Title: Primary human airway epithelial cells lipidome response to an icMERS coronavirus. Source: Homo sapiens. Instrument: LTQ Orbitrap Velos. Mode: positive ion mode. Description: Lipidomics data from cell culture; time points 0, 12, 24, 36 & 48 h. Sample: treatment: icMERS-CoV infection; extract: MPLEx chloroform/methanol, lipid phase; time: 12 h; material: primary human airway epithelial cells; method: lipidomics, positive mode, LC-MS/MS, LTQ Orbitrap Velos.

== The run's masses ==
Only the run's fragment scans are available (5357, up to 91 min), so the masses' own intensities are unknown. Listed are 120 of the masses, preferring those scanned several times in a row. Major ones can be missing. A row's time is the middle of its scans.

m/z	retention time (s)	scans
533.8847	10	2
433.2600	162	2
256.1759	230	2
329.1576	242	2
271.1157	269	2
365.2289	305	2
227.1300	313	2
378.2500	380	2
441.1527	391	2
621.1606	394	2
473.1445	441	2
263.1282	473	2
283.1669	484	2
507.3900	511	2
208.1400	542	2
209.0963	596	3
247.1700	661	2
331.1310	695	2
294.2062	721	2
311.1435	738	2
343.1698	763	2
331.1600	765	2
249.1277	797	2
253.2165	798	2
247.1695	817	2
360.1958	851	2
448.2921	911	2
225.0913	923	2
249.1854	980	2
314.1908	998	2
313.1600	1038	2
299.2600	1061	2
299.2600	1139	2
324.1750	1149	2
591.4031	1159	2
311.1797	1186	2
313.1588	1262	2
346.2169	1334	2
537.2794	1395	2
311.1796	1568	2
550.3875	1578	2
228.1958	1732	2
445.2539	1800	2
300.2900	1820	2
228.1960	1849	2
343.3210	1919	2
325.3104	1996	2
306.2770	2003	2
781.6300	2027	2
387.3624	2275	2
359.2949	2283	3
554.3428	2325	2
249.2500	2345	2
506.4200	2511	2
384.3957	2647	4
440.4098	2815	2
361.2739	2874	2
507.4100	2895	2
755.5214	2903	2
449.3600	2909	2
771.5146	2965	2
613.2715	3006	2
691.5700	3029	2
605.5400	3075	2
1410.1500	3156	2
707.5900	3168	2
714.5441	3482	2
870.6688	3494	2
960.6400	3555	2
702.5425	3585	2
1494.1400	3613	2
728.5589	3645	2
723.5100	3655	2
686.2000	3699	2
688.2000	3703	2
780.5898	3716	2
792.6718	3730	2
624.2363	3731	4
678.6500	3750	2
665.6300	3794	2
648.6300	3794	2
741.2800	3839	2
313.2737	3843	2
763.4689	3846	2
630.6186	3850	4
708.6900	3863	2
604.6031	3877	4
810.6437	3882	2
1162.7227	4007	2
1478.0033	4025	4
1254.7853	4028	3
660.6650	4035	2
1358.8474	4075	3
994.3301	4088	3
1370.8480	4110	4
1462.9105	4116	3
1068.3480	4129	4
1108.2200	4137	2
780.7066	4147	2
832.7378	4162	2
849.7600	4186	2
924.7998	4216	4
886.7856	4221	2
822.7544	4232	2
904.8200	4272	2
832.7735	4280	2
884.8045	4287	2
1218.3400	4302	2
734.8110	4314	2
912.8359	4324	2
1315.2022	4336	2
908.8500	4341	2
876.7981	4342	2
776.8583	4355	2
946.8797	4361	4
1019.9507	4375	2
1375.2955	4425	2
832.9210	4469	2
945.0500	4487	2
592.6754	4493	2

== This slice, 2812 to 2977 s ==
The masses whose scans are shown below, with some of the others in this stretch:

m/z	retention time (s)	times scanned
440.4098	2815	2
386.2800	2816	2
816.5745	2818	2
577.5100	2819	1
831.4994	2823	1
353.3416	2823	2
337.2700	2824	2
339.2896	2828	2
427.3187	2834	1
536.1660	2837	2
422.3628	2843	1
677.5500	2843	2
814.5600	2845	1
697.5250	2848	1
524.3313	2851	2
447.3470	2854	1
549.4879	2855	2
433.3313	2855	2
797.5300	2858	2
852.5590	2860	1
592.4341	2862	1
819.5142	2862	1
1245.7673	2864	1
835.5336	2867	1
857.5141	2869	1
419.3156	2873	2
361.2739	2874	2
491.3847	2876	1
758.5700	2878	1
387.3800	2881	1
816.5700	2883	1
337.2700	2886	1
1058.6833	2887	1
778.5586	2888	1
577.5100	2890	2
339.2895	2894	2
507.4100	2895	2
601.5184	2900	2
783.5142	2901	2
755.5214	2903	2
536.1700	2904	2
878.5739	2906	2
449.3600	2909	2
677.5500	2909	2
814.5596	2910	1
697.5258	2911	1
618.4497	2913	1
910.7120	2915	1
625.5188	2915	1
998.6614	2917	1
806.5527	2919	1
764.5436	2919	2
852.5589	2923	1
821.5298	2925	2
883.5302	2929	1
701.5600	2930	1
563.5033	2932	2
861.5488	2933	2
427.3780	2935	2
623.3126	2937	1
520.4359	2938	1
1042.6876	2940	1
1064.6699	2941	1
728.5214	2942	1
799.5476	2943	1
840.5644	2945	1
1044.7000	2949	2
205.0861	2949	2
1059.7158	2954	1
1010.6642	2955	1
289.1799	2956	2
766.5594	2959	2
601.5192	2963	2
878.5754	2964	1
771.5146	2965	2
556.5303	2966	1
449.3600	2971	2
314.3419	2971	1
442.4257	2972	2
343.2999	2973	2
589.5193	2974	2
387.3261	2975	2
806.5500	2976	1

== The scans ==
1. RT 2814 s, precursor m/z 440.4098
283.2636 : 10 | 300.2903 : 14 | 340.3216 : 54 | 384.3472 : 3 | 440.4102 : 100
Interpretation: C27H54NO3+; most likely C27H53NO3 as [M+H]+. No structure assigned. Confidence 0.94.
Assigned peaks:
- 283.2636: C18H35O2+
- 300.2903: C18H38NO2+
- 340.3216: C21H42NO2+
- 384.3472: C23H46NO3+ (C4H8 lost)
- 440.4102: precursor
Possible structures for C27H53NO3 [M+H]+ (probability):
- 0.20 CCCCCCCCCCCCCCCC(=O)OCCN1C(C)(C)CC(O)CC1(C)C (in silico)
- 0.80 something else

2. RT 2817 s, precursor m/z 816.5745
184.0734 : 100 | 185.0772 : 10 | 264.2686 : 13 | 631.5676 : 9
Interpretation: [M+H]+ of PS 38:2, C44H82NO10P. Confidence 0.93.
Assigned peaks:
- 184.0734: C5H15NO4P+
- 264.2686: C18H34N+
- 631.5676: C41H75O4+

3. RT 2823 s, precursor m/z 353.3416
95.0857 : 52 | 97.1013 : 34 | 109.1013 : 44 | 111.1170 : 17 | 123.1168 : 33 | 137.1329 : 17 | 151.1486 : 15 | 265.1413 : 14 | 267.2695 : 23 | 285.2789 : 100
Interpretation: C23H45O2+; most likely C23H44O2 as [M+H]+. No structure assigned. Confidence 0.81.
Assigned peaks:
- 95.0857: C7H11+
- 97.1013: C7H13+
- 109.1013: C8H13+
- 111.1170: C8H15+
- 123.1168: C9H15+
- 137.1329: C10H17+
- 151.1486: C11H19+
- 267.2695: C18H35O+ (C5H10O lost)
- 285.2789: C18H37O2+ (C5H8 lost)

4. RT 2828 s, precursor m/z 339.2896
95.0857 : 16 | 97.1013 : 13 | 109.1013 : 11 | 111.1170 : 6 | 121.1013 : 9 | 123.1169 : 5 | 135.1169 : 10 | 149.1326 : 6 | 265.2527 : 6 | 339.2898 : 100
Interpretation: Ion formula C21H39O3+; adduct and structure open. Confidence 1.00.
Assigned peaks:
- 95.0857: C7H11+
- 97.1013: C7H13+
- 109.1013: C8H13+
- 111.1170: C8H15+
- 121.1013: C9H13+
- 123.1169: C9H15+
- 135.1169: C10H15+
- 149.1326: C11H17+
- 265.2527: C18H33O+ (C3H6O2 lost)
- 339.2898: precursor

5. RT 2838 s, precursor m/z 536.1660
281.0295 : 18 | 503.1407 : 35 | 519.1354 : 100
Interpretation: Likely siloxane background ion. This scan alone may not settle the call. Confidence 0.93.

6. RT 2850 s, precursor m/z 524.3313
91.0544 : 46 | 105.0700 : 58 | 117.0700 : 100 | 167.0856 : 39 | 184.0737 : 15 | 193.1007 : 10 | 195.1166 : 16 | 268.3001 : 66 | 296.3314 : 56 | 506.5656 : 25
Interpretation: Ion formula probably C39H42N+. Confidence 0.51.
Assigned peaks:
- 91.0544: C7H7+
- 105.0700: C8H9+
- 117.0700: C9H9+
- 167.0856: C13H11+
- 193.1007: C15H13+
- 195.1166: C15H15+

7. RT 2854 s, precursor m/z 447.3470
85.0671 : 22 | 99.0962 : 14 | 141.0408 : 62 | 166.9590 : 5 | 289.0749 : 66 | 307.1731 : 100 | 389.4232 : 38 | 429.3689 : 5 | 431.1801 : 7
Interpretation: Ion formula probably C28H47O4+. This ion alone may not settle the call. Some main peaks are unassigned, so the spectrum may be mixed.

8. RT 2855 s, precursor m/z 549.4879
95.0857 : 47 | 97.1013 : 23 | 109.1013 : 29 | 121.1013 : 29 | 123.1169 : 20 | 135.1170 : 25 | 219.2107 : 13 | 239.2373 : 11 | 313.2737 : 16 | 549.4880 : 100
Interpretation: C35H65O4+; most likely C35H66O5 as [M+H-H2O]+. No structure assigned. Confidence 0.90. Class: Glycerolipids.
Assigned peaks:
- 95.0857: C7H11+
- 97.1013: C7H13+
- 109.1013: C8H13+
- 121.1013: C9H13+
- 123.1169: C9H15+
- 135.1170: C10H15+
- 219.2107: C16H27+
- 239.2373: C16H31O+
- 313.2737: C19H37O3+
- 549.4880: precursor

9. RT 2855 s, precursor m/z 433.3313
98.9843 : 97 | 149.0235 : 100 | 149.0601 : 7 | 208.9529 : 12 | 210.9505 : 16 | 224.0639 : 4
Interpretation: Ion formula probably C27H45O4+. Some main peaks are unassigned, so the spectrum may be mixed.

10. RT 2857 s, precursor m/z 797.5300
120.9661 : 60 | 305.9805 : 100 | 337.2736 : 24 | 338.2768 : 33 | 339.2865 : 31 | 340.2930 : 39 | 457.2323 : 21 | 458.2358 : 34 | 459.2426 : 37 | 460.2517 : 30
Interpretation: Ion formula probably C44H78O10P+. This ion alone may not settle the call. Some main peaks are unassigned, so the spectrum may be mixed.

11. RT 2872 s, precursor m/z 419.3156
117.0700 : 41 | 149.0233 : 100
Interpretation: C26H43O4+; most likely C26H42O4 as [M+H]+. No structure assigned. Confidence 1.00.
Assigned peaks:
- 117.0700: C9H9+
- 149.0233: C8H5O3+

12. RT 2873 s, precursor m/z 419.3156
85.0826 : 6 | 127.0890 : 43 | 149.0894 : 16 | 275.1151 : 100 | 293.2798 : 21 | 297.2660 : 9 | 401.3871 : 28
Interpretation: Ion formula C26H43O4+; adduct and structure open. This scan alone may not settle the call. Some main peaks are unassigned, so the spectrum may be mixed.

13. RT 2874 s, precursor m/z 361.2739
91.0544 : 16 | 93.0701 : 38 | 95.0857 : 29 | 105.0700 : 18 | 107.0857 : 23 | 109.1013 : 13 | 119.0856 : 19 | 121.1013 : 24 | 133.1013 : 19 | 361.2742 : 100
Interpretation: Ion formula C23H37O3+; adduct and structure open. Confidence 1.00.
Assigned peaks:
- 91.0544: C7H7+
- 93.0701: C7H9+
- 95.0857: C7H11+
- 105.0700: C8H9+
- 107.0857: C8H11+
- 109.1013: C8H13+
- 119.0856: C9H11+
- 121.1013: C9H13+
- 133.1013: C10H13+
- 361.2742: precursor

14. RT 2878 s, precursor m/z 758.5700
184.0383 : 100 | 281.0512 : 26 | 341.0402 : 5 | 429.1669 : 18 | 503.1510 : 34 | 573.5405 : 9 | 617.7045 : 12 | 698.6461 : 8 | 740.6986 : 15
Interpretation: Ion formula probably C42H81NO8P+.

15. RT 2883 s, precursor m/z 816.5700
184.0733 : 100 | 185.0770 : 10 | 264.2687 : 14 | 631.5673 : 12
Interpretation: [M+H]+ of PS 38:2, C44H82NO10P. Confidence 0.93.
Assigned peaks:
- 184.0733: C5H15NO4P+
- 264.2687: C18H34N+
- 631.5673: C41H75O4+

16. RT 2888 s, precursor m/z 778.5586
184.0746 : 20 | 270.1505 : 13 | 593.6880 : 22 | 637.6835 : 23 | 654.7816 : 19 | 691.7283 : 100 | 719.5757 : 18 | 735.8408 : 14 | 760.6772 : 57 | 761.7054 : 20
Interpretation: Ion formula probably C41H81NO10P+. Some main peaks are unassigned, so the spectrum may be mixed.

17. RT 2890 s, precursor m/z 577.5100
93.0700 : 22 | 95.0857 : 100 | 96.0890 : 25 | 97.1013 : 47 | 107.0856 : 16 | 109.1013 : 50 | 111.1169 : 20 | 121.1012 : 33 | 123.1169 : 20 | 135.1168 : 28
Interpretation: Formula candidates: C37H70O2P+ 0.51; C39H65N2O+ 0.48. Small ions: 135.1168 C10H15+, 123.1169 C9H15+, 121.1012 C9H13+, 111.1169 C8H15+, 109.1013 C8H13+, 107.0856 C8H11+, 97.1013 C7H13+, 95.0857 C7H11+, 93.0700 C7H9+.

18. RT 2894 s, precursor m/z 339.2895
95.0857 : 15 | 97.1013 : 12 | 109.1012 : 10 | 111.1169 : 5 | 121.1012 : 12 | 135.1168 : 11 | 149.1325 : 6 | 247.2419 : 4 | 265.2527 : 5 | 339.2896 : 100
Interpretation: C21H39O3+; most likely C21H40O4 as [M+H-H2O]+. No structure assigned. Confidence 0.84.
Assigned peaks:
- 95.0857: C7H11+
- 97.1013: C7H13+
- 109.1012: C8H13+
- 111.1169: C8H15+
- 121.1012: C9H13+
- 135.1168: C10H15+
- 149.1325: C11H17+
- 247.2419: C18H31+ (C3H8O3 lost)
- 265.2527: C18H33O+ (C3H6O2 lost)
- 339.2896: precursor

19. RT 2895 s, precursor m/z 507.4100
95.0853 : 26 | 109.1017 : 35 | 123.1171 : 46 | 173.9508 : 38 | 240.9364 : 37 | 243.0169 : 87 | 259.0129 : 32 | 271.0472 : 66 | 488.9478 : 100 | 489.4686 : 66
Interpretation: Small ions: 123.1171 C9H15+, 109.1017 C8H13+, 95.0853 C7H11+.

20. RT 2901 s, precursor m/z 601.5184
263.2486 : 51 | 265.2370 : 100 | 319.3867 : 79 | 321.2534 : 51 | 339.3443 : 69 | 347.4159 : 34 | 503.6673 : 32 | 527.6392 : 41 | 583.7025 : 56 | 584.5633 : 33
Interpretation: Ion formula probably C39H69O4+. This scan alone may not settle the call.

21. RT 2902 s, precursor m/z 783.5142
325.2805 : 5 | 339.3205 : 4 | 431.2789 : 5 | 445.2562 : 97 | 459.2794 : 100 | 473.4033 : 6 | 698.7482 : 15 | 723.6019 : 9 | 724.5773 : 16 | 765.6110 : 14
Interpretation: Ion formula probably C41H77NaO10P+. This scan alone may not settle the call. Some main peaks are unassigned, so the spectrum may be mixed.

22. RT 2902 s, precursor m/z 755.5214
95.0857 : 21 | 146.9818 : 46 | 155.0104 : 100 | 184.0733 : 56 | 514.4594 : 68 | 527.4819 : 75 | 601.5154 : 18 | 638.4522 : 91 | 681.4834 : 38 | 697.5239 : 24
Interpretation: Small ions: 95.0857 C7H11+.

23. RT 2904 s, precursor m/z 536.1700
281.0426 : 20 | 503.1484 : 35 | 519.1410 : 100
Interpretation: Formula candidates: C24H30N3O9S+ 0.55.

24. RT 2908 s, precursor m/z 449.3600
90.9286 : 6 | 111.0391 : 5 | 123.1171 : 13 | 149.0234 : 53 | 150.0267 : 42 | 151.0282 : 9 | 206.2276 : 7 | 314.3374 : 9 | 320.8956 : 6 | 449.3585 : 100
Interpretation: Ion formula probably C26H50NaO4+. This ion alone may not settle the call.

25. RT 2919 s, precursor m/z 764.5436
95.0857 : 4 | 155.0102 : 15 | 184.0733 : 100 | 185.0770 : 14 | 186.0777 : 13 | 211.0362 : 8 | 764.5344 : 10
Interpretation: A weak lead: PS 34:0, C40H78NO10P, [M+H]+. This scan alone may not settle the call. Confidence 0.67.
Assigned peaks:
- 95.0857: C7H11+
- 155.0102: C3H8O5P+
- 184.0733: C5H15NO4P+
- 211.0362: C6H12O6P+

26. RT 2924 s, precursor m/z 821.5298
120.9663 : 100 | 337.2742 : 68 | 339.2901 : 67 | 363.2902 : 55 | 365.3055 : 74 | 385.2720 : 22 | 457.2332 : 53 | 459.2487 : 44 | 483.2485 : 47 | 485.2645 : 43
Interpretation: Ion formula probably C44H79NaO10P+. This ion alone may not settle the call. Confidence 0.69.
Assigned peaks:
- 337.2742: C21H37O3+
- 339.2901: C21H39O3+
- 363.2902: C23H39O3+
- 365.3055: C23H41O3+

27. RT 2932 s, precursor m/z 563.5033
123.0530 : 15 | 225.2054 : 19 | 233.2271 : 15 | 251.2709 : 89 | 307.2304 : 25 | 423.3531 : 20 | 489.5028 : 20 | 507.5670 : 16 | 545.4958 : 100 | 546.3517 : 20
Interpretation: Ion formula C36H67O4+; adduct and structure open.

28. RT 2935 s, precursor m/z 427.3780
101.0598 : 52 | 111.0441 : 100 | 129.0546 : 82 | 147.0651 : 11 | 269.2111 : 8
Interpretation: C26H51O4+; most likely C26H50O4 as [M+H]+. No structure assigned. Confidence 0.99.
Assigned peaks:
- 101.0598: C5H9O2+
- 111.0441: C6H7O2+
- 129.0546: C6H9O3+
- 147.0651: C6H11O4+
- 269.2111: C16H29O3+
Possible structures for C26H50O4 [M+H]+ (probability):
- 0.21 bis(8-methylnonyl) hexanedioate, CC(C)CCCCCCCOC(=O)CCCCC(=O)OCCCCCCCC(C)C
- 0.08 didecyl hexanedioate, CCCCCCCCCCOC(=O)CCCCC(=O)OCCCCCCCCCC
- 0.03 bis(5-methyl-2-propan-2-ylhexyl) hexanedioate, CC(C)CCC(COC(=O)CCCCC(=O)OCC(CCC(C)C)C(C)C)C(C)C
- 0.68 something else

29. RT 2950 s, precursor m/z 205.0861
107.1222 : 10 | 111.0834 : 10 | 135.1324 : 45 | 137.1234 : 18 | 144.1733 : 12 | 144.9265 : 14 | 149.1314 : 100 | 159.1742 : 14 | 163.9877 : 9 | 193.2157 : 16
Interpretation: Ion formula probably C12H13O3+. This scan alone may not settle the call. Some main peaks are unassigned, so the spectrum may be mixed.

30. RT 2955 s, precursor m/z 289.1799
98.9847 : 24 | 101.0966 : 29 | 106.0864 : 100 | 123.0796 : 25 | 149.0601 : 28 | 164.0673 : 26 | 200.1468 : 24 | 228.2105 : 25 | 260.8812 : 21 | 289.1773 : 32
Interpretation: Ion formula probably C18H25O3+. This spectrum alone may not be enough to confirm it.

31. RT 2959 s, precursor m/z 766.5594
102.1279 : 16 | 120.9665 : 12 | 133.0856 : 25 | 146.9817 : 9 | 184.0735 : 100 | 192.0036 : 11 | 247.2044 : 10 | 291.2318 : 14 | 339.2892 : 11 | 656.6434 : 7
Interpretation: Ion formula probably C40H81NO10P+. Confidence 0.83. Class: Glycerophospholipids.
Assigned peaks:
- 102.1279: C6H16N+
- 184.0735: C5H15NO4P+
- 291.2318: C19H31O2+
- 339.2892: C21H39O3+

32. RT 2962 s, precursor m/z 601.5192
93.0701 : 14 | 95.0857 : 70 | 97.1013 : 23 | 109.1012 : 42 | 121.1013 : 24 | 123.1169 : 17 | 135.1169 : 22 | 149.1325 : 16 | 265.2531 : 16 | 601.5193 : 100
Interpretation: C39H69O4+; most likely C39H70O5 as [M+H-H2O]+. No structure assigned. Confidence 0.92. Class: Glycerolipids.
Assigned peaks:
- 93.0701: C7H9+
- 95.0857: C7H11+
- 97.1013: C7H13+
- 109.1012: C8H13+
- 121.1013: C9H13+
- 123.1169: C9H15+
- 135.1169: C10H15+
- 149.1325: C11H17+
- 265.2531: C18H33O+
- 601.5193: precursor

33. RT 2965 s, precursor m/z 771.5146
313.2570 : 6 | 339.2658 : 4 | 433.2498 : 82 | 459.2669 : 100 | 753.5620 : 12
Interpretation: Ion formula probably C40H77NaO10P+. This scan alone may not settle the call.

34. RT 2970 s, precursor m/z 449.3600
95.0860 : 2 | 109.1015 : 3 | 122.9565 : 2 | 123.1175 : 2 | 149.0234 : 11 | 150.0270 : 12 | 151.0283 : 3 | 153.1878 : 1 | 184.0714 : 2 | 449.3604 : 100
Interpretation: Ion formula probably C26H50NaO4+. This ion alone may not settle the call.

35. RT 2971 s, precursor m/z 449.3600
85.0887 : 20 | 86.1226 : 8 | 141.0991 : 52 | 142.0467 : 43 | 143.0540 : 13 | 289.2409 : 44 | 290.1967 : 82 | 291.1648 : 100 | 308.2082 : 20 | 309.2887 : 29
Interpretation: Ion formula probably C26H50NaO4+. This ion alone may not settle the call. Some main peaks are unassigned, so the spectrum may be mixed.

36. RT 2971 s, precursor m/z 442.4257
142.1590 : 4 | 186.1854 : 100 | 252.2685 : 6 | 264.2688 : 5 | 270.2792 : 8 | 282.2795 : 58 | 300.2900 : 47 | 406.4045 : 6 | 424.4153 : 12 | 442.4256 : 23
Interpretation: Probably Cer 27:0;O2, C27H55NO3, as [M+H]+. Confidence 0.74.
Assigned peaks:
- 142.1590: C9H20N+
- 186.1854: C11H24NO+
- 252.2685: C17H34N+
- 270.2792: C17H36NO+
- 282.2795: C18H36NO+
- 300.2900: C18H38NO2+
- 406.4045: C27H52NO+ (2 H2O lost)
- 424.4153: C27H54NO2+ (H2O lost)
- 442.4256: precursor

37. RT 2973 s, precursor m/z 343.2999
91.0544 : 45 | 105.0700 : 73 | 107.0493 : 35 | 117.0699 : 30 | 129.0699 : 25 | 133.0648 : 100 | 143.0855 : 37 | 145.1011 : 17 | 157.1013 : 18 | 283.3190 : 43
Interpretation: Ion formula probably C24H39O+. Confidence 0.67.
Assigned peaks:
- 91.0544: C7H7+
- 105.0700: C8H9+
- 107.0493: C7H7O+
- 117.0699: C9H9+
- 129.0699: C10H9+
- 133.0648: C9H9O+
- 143.0855: C11H11+
- 145.1011: C11H13+
- 157.1013: C12H13+
Possible structures for C24H38O [M+H]+ (probability):
- 0.12 1-phenyloctadec-1-en-3-one, CCCCCCCCCCCCCCCC(=O)C=Cc1ccccc1
- 0.03 1-phenyloctadec-2-en-1-one, CCCCCCCCCCCCCCCC=CC(=O)c1ccccc1 (in silico)
- 0.85 something else

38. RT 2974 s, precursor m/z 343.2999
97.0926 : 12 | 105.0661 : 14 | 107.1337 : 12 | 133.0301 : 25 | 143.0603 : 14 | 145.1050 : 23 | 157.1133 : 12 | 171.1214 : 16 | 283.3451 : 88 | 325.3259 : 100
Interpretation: Small ions: 143.0603 C9H7N2+, 105.0661 C3H9N2O2+.

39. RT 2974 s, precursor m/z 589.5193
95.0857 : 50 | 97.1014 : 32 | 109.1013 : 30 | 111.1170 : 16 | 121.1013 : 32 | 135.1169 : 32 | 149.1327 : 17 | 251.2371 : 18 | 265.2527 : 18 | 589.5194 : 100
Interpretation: C38H69O4+; most likely C38H70O5 as [M+H-H2O]+. No structure assigned. Confidence 0.94. Class: Glycerolipids.
Assigned peaks:
- 95.0857: C7H11+
- 97.1014: C7H13+
- 109.1013: C8H13+
- 111.1170: C8H15+
- 121.1013: C9H13+
- 135.1169: C10H15+
- 149.1327: C11H17+
- 251.2371: C17H31O+
- 265.2527: C18H33O+
- 589.5194: precursor

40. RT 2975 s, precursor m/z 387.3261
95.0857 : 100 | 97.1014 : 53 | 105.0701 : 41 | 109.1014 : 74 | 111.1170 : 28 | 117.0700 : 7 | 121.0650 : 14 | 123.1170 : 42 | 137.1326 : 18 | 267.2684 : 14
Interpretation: Ion formula C26H43O2+; adduct and structure open. Confidence 0.99.
Assigned peaks:
- 95.0857: C7H11+
- 97.1014: C7H13+
- 105.0701: C8H9+
- 109.1014: C8H13+
- 111.1170: C8H15+
- 117.0700: C9H9+
- 121.0650: C8H9O+
- 123.1170: C9H15+
- 137.1326: C10H17+
- 267.2684: C18H35O+

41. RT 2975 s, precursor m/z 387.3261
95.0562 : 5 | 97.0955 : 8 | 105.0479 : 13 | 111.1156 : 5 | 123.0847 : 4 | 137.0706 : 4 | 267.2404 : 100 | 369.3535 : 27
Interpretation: Ion formula C26H43O2+; adduct and structure open. This scan alone may not settle the call. Some main peaks are unassigned, so the spectrum may be mixed.

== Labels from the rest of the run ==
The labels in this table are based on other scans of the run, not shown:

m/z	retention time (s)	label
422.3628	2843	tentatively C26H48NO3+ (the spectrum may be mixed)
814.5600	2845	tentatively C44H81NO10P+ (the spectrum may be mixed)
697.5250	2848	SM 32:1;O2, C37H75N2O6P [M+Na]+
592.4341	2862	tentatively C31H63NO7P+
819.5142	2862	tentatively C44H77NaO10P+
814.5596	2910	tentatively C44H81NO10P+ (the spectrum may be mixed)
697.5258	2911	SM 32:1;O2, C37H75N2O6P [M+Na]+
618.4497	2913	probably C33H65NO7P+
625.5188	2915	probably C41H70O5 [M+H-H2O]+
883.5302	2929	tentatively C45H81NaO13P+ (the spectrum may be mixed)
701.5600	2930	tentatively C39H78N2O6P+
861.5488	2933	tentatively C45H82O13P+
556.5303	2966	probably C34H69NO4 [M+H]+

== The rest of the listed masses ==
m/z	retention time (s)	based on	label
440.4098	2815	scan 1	probably C27H53NO3 [M+H]+
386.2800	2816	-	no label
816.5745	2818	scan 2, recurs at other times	PS 38:2, C44H82NO10P [M+H]+ (perhaps background, or a peak's tail)
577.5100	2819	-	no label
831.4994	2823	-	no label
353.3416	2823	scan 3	probably C23H44O2 [M+H]+
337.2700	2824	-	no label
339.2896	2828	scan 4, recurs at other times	C21H39O3+ (perhaps background, or a peak's tail)
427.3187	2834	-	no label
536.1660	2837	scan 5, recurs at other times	probably a siloxane background ion (perhaps background, or a peak's tail)
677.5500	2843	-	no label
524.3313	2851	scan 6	tentatively C39H42N+
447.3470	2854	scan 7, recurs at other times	tentatively C28H47O4+ (the spectrum may be mixed) (perhaps background, or a peak's tail)
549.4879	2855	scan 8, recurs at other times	probably C35H66O5 [M+H-H2O]+ (perhaps background, or a peak's tail)
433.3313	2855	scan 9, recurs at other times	tentatively C27H45O4+ (the spectrum may be mixed) (perhaps background, or a peak's tail)
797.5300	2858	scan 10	tentatively C44H78O10P+ (the spectrum may be mixed)
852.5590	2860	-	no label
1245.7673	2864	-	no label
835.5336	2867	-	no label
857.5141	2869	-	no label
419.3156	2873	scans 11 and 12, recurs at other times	probably C26H42O4 [M+H]+ (perhaps background, or a peak's tail)
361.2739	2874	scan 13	C23H37O3+
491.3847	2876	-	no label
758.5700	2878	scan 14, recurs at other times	tentatively C42H81NO8P+ (perhaps background, or a peak's tail)
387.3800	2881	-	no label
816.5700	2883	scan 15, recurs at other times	PS 38:2, C44H82NO10P [M+H]+ (perhaps background, or a peak's tail)
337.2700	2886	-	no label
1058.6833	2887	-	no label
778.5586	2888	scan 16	tentatively C41H81NO10P+ (the spectrum may be mixed)
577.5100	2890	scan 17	no label
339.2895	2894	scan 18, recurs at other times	probably C21H40O4 [M+H-H2O]+ (perhaps background, or a peak's tail)
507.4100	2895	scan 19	no label
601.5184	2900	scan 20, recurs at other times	tentatively C39H69O4+ (perhaps background, or a peak's tail)
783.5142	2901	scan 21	tentatively C41H77NaO10P+ (the spectrum may be mixed)
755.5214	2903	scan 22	no label
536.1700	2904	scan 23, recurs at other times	no label (perhaps background, or a peak's tail)
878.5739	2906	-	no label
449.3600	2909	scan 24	tentatively C26H50NaO4+
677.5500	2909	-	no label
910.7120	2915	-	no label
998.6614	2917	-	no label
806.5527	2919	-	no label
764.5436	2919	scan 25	tentatively PS 34:0, C40H78NO10P [M+H]+
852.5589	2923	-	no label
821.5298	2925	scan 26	tentatively C44H79NaO10P+
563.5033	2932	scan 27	probably C36H67O4+
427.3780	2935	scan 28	probably C26H50O4 [M+H]+
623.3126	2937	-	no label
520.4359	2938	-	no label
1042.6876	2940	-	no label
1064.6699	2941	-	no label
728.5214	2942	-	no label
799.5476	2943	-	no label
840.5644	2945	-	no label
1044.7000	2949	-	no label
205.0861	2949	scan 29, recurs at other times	tentatively C12H13O3+ (the spectrum may be mixed) (perhaps background, or a peak's tail)
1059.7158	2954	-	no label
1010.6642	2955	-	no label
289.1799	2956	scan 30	tentatively C18H25O3+
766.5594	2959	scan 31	tentatively C40H81NO10P+
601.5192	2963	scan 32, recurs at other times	probably C39H70O5 [M+H-H2O]+ (perhaps background, or a peak's tail)
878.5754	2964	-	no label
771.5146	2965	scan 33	tentatively C40H77NaO10P+
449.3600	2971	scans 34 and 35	tentatively C26H50NaO4+
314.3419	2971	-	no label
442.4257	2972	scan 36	likely Cer 27:0;O2, C27H55NO3 [M+H]+
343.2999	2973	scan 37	tentatively C24H39O+
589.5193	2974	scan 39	probably C38H70O5 [M+H-H2O]+
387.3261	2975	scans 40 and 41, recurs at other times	C26H43O2+ (perhaps background, or a peak's tail)
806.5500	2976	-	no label